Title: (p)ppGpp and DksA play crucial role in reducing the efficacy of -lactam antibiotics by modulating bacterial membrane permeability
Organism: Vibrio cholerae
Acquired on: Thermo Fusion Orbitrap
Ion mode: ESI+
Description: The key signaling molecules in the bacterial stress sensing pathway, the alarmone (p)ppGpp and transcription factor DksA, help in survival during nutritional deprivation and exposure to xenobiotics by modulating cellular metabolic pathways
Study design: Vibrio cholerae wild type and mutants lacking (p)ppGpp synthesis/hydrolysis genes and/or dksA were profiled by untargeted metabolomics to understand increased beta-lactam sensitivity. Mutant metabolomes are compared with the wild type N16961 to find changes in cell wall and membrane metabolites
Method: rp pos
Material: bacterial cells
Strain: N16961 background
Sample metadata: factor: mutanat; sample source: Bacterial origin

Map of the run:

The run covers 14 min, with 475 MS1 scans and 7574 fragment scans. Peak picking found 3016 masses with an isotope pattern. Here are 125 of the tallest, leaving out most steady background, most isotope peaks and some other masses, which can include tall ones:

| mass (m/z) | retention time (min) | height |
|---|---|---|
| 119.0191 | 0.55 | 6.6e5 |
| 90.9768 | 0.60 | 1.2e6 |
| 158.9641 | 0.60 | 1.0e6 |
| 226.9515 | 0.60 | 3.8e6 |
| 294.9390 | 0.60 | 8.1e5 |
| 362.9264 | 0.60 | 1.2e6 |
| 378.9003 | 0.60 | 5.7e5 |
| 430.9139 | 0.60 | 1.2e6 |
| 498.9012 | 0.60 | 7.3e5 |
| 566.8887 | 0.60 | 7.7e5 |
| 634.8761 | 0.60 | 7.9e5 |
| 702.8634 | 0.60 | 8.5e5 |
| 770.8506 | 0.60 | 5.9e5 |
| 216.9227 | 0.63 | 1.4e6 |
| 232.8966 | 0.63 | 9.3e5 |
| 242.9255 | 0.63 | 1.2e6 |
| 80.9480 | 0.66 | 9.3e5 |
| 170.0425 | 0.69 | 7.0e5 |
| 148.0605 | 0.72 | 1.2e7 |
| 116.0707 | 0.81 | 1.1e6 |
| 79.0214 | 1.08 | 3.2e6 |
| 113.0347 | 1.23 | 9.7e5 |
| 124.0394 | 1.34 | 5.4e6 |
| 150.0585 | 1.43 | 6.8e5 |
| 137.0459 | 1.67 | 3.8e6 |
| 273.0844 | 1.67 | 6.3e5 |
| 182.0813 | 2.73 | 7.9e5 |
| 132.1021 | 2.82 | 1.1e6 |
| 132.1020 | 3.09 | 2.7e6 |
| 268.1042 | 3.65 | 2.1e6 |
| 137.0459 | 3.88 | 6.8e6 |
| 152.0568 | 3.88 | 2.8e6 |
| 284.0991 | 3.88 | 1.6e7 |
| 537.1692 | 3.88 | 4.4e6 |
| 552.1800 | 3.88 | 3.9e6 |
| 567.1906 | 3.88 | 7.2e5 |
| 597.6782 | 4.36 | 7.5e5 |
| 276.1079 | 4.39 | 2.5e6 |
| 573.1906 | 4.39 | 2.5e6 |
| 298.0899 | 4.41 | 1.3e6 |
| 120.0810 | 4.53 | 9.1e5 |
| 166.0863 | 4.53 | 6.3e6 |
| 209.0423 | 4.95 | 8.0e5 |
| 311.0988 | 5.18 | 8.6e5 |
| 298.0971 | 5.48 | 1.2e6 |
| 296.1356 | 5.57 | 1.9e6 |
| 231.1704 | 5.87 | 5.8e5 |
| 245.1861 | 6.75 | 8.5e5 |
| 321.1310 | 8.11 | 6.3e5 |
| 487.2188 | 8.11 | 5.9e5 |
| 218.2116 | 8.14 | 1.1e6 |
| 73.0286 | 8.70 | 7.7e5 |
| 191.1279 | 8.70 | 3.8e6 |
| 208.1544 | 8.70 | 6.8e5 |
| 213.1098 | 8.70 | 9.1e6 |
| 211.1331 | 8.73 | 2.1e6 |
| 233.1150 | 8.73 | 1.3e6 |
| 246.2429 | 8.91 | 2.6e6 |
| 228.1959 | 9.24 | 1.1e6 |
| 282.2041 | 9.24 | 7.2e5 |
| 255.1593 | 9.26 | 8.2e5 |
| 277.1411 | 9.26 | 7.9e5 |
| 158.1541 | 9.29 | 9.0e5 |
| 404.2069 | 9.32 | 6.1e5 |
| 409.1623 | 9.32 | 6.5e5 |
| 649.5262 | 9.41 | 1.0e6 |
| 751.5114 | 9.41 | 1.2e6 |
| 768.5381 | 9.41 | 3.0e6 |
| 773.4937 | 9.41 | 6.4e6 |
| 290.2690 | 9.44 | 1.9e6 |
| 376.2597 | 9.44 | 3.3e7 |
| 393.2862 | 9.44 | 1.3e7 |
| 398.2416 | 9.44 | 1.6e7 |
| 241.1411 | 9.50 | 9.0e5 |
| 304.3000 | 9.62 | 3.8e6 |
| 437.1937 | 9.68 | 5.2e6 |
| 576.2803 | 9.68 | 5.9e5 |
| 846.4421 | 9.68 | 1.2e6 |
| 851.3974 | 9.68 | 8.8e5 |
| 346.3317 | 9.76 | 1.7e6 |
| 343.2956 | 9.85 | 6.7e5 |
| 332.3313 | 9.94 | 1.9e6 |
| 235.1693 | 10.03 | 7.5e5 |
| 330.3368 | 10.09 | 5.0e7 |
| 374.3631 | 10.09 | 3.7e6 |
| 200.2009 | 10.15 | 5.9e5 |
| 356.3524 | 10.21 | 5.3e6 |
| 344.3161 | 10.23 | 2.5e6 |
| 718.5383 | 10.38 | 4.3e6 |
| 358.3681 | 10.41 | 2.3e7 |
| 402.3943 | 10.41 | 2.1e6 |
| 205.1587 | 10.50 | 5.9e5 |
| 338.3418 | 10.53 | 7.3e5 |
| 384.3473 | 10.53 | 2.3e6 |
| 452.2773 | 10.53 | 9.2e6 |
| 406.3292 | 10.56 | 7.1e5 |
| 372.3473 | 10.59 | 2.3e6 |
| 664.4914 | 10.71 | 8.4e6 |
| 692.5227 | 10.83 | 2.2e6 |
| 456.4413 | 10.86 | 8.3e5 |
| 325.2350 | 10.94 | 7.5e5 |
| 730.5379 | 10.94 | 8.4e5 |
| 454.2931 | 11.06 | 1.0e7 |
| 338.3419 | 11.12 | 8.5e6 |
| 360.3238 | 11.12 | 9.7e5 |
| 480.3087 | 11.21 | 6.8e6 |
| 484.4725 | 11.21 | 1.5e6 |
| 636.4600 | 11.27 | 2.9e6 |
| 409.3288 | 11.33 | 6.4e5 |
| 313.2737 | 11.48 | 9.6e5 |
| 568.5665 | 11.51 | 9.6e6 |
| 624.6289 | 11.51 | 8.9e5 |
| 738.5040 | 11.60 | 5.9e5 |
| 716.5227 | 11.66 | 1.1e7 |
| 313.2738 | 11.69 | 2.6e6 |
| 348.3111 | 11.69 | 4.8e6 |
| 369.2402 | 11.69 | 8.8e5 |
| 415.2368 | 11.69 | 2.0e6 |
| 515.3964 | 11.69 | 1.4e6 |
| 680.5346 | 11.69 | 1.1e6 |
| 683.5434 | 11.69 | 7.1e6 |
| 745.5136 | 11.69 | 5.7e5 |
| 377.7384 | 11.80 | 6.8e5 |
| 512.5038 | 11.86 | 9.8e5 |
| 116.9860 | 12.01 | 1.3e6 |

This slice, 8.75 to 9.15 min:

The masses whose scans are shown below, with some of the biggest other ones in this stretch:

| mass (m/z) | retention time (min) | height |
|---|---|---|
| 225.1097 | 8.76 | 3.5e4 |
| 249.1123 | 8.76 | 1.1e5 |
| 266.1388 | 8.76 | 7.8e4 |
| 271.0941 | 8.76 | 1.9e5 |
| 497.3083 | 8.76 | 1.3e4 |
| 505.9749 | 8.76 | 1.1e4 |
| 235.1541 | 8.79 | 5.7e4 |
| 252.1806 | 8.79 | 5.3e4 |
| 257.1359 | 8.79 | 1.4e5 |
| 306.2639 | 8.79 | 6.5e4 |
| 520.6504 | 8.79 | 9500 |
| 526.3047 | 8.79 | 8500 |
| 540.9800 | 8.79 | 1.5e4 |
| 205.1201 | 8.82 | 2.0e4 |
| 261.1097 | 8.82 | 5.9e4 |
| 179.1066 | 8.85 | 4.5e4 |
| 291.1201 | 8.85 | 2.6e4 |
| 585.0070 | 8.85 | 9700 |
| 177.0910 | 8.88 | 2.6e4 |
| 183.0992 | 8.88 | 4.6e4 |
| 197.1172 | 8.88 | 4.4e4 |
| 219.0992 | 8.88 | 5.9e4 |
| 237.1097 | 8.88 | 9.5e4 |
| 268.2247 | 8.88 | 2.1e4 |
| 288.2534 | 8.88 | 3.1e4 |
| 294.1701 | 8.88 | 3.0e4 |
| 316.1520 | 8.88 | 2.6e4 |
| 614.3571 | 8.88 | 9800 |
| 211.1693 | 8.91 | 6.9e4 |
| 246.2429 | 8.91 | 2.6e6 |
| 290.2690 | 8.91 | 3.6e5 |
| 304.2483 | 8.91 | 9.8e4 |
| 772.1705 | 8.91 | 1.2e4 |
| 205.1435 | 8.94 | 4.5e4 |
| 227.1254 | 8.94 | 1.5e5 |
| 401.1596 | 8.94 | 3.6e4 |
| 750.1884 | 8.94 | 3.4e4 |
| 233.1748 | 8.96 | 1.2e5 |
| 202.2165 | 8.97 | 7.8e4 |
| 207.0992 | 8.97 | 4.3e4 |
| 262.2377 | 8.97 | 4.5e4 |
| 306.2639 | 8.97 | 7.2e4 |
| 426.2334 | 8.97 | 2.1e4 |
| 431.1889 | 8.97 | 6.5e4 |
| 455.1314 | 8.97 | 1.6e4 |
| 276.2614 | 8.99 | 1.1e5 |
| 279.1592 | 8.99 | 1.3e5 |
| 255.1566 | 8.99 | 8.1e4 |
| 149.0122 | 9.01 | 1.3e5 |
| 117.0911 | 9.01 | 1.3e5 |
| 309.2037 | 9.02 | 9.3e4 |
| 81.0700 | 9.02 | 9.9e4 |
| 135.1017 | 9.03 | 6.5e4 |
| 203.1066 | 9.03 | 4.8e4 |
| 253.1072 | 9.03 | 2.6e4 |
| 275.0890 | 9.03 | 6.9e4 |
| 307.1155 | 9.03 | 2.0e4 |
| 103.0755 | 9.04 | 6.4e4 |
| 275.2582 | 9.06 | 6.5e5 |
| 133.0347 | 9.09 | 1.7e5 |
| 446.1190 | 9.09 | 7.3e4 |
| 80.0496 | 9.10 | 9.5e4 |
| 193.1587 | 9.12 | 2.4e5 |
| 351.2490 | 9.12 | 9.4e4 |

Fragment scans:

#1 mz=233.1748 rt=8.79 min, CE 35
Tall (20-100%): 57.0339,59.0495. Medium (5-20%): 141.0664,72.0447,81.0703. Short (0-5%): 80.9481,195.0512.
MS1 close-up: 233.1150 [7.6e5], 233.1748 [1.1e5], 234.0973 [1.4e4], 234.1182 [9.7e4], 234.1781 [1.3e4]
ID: Ion formula C12H25O4+; adduct and structure open. Confidence 0.98.
Ranked candidates:
5% C=CCOCC(C)OCC(C)OCC(C)O as [M+H]+
5% Tetrapropylene glycol, CC(O)COC(C)COC(C)COC(C)CO as [M+H-H2O]+
90% other
Annotated peaks:
m/z 57.0339 C3H5O+
m/z 59.0495 C3H7O+
m/z 81.0703 C6H9+

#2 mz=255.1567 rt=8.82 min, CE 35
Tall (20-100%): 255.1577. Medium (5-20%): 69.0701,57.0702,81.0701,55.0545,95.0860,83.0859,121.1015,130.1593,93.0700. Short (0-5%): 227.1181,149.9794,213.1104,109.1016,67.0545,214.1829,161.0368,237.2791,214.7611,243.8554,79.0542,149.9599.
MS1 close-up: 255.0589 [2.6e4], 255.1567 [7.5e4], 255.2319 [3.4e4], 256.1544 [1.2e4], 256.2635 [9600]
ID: Ion formula C12H24NaO4+; adduct and structure open. Another ion of the same compound would help confirm this. Confidence 0.96.
Annotated peaks:
m/z 55.0545 C4H7+
m/z 57.0702 C4H9+
m/z 67.0545 C5H7+
m/z 69.0701 C5H9+
m/z 79.0542 C6H7+
m/z 81.0701 C6H9+
m/z 83.0859 C6H11+
m/z 93.0700 C7H9+
m/z 95.0860 C7H11+
m/z 109.1016 C8H13+
m/z 121.1015 C9H13+
m/z 213.1104 C9H18NaO4+ (loss of C3H6)
m/z 255.1577 precursor

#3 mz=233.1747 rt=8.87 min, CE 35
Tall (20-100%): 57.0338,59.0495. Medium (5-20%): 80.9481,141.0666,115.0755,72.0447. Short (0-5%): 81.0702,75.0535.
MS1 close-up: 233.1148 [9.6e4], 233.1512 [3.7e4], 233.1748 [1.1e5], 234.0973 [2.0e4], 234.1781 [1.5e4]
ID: Ion formula C12H25O4+; adduct and structure open. Confidence 0.98.
Ranked candidates:
5% C=CCOCC(C)OCC(C)OCC(C)O as [M+H]+
5% Tetrapropylene glycol, CC(O)COC(C)COC(C)COC(C)CO as [M+H-H2O]+
90% other
Annotated peaks:
m/z 57.0338 C3H5O+
m/z 59.0495 C3H7O+
m/z 81.0702 C6H9+
m/z 115.0755 C6H11O2+

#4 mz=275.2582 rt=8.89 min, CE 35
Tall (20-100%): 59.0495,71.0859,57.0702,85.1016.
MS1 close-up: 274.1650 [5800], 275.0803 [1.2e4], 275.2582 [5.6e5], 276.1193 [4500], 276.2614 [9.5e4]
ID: C16H35O3+; most likely C16H34O3 as [M+H]+. No structure assigned. Confidence 0.99.
Ranked candidates for C16H34O3 [M+H]+:
11% 1-(1-decoxypropan-2-yloxy)propan-2-ol, CCCCCCCCCCOCC(C)OCC(C)O
8% CC(C)CCCC(C)CCOCC(C)OCC(C)O (in silico)
81% other
Annotated peaks:
m/z 57.0702 C4H9+
m/z 59.0495 C3H7O+
m/z 71.0859 C5H11+
m/z 85.1016 C6H13+

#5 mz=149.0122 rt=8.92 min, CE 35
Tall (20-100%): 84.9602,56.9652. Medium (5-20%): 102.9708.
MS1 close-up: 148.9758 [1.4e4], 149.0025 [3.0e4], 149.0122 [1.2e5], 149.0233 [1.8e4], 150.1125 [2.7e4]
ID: Probably not a sample metabolite as such: calcium adduct ion, CaC3H9O4+. Confidence 0.96.

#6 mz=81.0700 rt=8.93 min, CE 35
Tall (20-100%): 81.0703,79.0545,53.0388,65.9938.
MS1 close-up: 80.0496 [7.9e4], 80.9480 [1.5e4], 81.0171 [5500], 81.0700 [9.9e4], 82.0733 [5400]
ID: Ion formula C6H9+; adduct and structure open. This scan alone may not settle the call.

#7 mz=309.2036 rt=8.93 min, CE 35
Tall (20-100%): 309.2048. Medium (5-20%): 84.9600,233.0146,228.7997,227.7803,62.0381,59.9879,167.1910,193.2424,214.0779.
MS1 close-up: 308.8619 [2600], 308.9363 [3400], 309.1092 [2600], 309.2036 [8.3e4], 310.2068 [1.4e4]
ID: Tentative composition C16H30NaO4+. This scan alone may not settle the call.

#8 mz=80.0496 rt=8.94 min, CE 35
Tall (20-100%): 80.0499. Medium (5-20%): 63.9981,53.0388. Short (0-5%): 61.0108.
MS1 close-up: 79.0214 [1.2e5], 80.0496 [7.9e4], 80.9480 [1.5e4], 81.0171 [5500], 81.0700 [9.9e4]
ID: Tentative composition C5H6N+.

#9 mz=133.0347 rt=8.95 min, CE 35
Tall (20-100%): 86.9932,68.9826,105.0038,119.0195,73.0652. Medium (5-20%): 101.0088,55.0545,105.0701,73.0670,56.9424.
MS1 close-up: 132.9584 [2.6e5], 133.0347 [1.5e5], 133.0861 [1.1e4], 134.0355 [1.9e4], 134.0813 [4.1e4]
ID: Probably not a sample metabolite as such: magnesium adduct ion, MgC3H9O4+. Confidence 0.97. The spectrum may be mixed.

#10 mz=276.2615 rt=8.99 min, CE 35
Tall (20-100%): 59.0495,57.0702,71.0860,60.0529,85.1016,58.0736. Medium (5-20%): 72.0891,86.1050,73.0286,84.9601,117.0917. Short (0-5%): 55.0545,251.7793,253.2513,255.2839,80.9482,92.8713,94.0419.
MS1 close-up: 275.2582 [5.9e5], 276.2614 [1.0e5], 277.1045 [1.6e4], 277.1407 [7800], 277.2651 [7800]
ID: C16H35O3+; most likely C16H34O3 as [M+H]+. No structure assigned. The selected precursor is its M+1 isotope peak. Confidence 0.92.

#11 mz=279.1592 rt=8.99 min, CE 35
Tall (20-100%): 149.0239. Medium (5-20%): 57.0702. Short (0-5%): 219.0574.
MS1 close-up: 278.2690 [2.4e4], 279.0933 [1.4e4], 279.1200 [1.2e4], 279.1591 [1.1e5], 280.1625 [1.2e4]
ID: Likely Dibutyl phthalate, CCCCOC(=O)c1ccccc1C(=O)OCCCC or a close isomer (C16H22O4, [M+H]+). Confidence 0.82.
Annotated peaks:
m/z 57.0702 C4H9+
m/z 149.0239 C8H5O3+

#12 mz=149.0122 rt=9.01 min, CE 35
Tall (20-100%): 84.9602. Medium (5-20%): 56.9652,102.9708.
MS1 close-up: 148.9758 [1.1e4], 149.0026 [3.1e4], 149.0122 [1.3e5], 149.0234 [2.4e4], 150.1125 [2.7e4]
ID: Probably not a sample metabolite as such: calcium adduct ion, CaC3H9O4+. Confidence 0.96.

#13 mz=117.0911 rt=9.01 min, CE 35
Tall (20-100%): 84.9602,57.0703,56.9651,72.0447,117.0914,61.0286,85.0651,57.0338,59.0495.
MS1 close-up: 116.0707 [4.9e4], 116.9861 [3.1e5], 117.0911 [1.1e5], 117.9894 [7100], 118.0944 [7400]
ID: C6H13O2+; most likely C6H12O2 as [M+H]+. No structure assigned. The spectrum may be mixed.

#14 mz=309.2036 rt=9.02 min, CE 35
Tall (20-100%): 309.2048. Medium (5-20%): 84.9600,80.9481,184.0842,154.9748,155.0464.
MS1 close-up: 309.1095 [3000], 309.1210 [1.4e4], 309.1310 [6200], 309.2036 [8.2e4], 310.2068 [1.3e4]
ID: Tentative composition C16H30NaO4+. This scan alone may not settle the call.

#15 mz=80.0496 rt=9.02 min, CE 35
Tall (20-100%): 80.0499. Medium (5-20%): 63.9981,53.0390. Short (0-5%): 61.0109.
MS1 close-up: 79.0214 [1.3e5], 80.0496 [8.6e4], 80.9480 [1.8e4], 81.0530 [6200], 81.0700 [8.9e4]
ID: Tentative composition C5H6N+.

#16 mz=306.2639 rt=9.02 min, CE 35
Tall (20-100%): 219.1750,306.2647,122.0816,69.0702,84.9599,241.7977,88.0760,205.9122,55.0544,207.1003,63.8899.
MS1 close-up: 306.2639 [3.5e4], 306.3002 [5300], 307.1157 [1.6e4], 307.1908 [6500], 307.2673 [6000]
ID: Tentative composition C16H36NO4+. Another ion of the same compound would help confirm this. Some main peaks are unassigned, so the spectrum may be mixed.

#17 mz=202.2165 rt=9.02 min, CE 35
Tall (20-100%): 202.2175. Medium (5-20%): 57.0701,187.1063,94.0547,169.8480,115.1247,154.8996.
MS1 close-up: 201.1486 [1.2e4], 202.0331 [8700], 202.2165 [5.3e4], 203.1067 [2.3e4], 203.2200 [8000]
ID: Tentative composition C12H28NO+.

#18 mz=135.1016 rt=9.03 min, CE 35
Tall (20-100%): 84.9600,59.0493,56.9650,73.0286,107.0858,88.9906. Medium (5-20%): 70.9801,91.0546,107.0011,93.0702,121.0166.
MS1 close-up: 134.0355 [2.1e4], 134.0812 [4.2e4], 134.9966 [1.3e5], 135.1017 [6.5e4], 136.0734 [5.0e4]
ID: Tentative composition C6H15O3+. Some main peaks are unassigned, so the spectrum may be mixed. The spectrum may be mixed.

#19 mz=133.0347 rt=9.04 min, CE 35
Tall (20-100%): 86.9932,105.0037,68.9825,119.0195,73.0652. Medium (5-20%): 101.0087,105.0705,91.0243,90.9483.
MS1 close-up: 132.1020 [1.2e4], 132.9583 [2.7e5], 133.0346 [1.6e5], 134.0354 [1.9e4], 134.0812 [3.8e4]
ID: Probably not a sample metabolite as such: magnesium adduct ion, MgC3H9O4+. Confidence 0.97. The spectrum may be mixed.

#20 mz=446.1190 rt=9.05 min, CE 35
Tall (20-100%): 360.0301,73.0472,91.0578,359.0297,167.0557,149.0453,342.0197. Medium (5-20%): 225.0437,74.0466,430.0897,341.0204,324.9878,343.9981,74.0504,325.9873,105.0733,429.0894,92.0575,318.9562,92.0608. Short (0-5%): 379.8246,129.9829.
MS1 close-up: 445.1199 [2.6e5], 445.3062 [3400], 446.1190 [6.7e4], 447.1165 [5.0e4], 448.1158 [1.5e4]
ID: Reads as siloxane background ion. Confidence 0.95.

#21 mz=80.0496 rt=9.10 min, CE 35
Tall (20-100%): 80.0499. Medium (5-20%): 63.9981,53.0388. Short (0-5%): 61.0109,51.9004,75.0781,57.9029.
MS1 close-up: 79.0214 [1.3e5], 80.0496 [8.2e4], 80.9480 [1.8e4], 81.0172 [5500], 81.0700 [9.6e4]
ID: Tentative composition C5H6N+.

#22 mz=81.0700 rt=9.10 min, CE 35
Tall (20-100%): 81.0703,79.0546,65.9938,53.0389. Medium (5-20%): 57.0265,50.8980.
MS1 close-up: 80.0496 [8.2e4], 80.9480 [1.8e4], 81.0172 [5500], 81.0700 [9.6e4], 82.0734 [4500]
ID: Tentative composition C6H9+. Possibly formed in the source.

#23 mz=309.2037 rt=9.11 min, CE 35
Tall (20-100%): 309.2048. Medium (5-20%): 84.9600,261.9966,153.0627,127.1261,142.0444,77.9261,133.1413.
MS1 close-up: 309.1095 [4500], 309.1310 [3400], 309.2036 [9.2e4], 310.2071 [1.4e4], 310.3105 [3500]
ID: Tentative composition C16H30NaO4+. This scan alone may not settle the call.

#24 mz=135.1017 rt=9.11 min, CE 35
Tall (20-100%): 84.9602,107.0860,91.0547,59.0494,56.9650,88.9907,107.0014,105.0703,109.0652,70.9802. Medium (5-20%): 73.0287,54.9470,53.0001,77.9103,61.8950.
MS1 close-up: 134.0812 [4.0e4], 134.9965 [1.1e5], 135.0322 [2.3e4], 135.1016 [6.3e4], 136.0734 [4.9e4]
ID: Tentative composition C6H15O3+. Some main peaks are unassigned, so the spectrum may be mixed. The spectrum may be mixed.

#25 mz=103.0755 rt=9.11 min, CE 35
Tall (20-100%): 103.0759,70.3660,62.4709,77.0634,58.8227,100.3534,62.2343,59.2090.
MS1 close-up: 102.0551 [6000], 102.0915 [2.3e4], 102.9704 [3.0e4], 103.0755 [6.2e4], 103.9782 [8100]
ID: Ion formula C5H11O2+; adduct and structure open. This scan alone may not settle the call. Some main peaks are unassigned, so the spectrum may be mixed.

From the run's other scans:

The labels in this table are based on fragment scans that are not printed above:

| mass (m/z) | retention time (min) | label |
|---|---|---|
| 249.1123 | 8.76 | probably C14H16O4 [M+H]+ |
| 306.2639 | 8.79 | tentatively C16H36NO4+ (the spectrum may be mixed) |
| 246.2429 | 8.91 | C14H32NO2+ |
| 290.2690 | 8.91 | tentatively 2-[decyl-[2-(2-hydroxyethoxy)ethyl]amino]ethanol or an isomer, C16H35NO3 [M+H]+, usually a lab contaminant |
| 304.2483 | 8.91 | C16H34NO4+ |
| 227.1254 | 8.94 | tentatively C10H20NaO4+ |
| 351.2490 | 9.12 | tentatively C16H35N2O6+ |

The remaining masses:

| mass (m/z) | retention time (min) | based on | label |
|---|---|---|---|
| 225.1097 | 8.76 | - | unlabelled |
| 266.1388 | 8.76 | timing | probably [M+NH4]+ of the molecule that gives 249.1123 (C14H16O4) |
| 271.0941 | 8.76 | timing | probably [M+Na]+ of the molecule that gives 249.1123 (C14H16O4) |
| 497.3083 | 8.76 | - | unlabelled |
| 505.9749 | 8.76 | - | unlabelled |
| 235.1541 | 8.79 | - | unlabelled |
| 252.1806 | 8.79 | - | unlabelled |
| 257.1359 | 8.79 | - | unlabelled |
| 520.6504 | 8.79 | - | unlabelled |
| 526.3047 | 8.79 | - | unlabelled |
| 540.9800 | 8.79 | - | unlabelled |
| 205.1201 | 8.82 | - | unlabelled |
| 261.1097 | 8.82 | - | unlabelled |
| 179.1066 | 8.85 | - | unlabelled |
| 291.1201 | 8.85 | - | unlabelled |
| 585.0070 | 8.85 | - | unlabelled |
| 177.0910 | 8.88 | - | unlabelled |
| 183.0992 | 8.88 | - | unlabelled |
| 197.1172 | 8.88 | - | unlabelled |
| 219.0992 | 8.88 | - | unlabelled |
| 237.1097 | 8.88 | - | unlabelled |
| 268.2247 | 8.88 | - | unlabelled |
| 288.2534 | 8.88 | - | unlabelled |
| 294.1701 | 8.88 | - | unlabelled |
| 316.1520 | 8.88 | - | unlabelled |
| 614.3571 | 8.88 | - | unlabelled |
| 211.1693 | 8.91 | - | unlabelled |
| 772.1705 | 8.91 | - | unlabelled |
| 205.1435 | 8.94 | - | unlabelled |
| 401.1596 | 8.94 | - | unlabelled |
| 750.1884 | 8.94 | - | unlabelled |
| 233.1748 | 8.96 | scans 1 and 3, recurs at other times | C12H25O4+ (perhaps background, or a peak's tail) |
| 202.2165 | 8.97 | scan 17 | tentatively C12H28NO+ |
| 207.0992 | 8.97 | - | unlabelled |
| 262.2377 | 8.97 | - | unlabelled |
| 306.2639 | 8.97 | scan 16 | tentatively C16H36NO4+ (the spectrum may be mixed) |
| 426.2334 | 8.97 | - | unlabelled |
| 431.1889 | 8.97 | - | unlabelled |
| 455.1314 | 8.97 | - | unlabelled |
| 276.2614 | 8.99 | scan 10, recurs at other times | perhaps an isotope peak of C16H35O3+ (perhaps background, or a peak's tail) |
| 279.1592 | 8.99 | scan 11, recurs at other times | likely Dibutyl phthalate or an isomer, C16H22O4 [M+H]+, usually a lab contaminant (perhaps background, or a peak's tail) |
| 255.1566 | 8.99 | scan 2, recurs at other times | probably C12H24NaO4+ (perhaps background, or a peak's tail) |
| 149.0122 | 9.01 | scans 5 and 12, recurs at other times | probably a calcium adduct ion (perhaps background, or a peak's tail) |
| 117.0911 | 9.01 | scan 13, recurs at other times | probably C6H12O2 [M+H]+ (the spectrum may be mixed) (perhaps background, or a peak's tail) |
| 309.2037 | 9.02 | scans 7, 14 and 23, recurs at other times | tentatively C16H30NaO4+ (perhaps background, or a peak's tail) |
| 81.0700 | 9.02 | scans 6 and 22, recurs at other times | probably C6H9+ (perhaps background, or a peak's tail) |
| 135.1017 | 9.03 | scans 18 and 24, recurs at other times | tentatively C6H15O3+ (the spectrum may be mixed) (perhaps background, or a peak's tail) |
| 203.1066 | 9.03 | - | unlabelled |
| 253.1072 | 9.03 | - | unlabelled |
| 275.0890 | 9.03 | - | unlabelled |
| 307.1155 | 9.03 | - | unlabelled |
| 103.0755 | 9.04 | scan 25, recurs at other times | probably C5H11O2+ (the spectrum may be mixed) (perhaps background, or a peak's tail) |
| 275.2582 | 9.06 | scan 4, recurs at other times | probably C16H34O3 [M+H]+ (perhaps background, or a peak's tail) |
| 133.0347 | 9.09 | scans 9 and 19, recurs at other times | probably a magnesium adduct ion (perhaps background, or a peak's tail) |
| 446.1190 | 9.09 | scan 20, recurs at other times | probably a siloxane background ion (perhaps background, or a peak's tail) |
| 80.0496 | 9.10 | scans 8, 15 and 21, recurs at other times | tentatively C5H6N+ (perhaps background, or a peak's tail) |
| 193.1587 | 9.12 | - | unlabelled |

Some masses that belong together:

- At 8.76 min, 3 masses probably come from one molecule, C14H16O4: 249.1123 [M+H]+, 271.0941 [M+Na]+ and 266.1388 [M+NH4]+.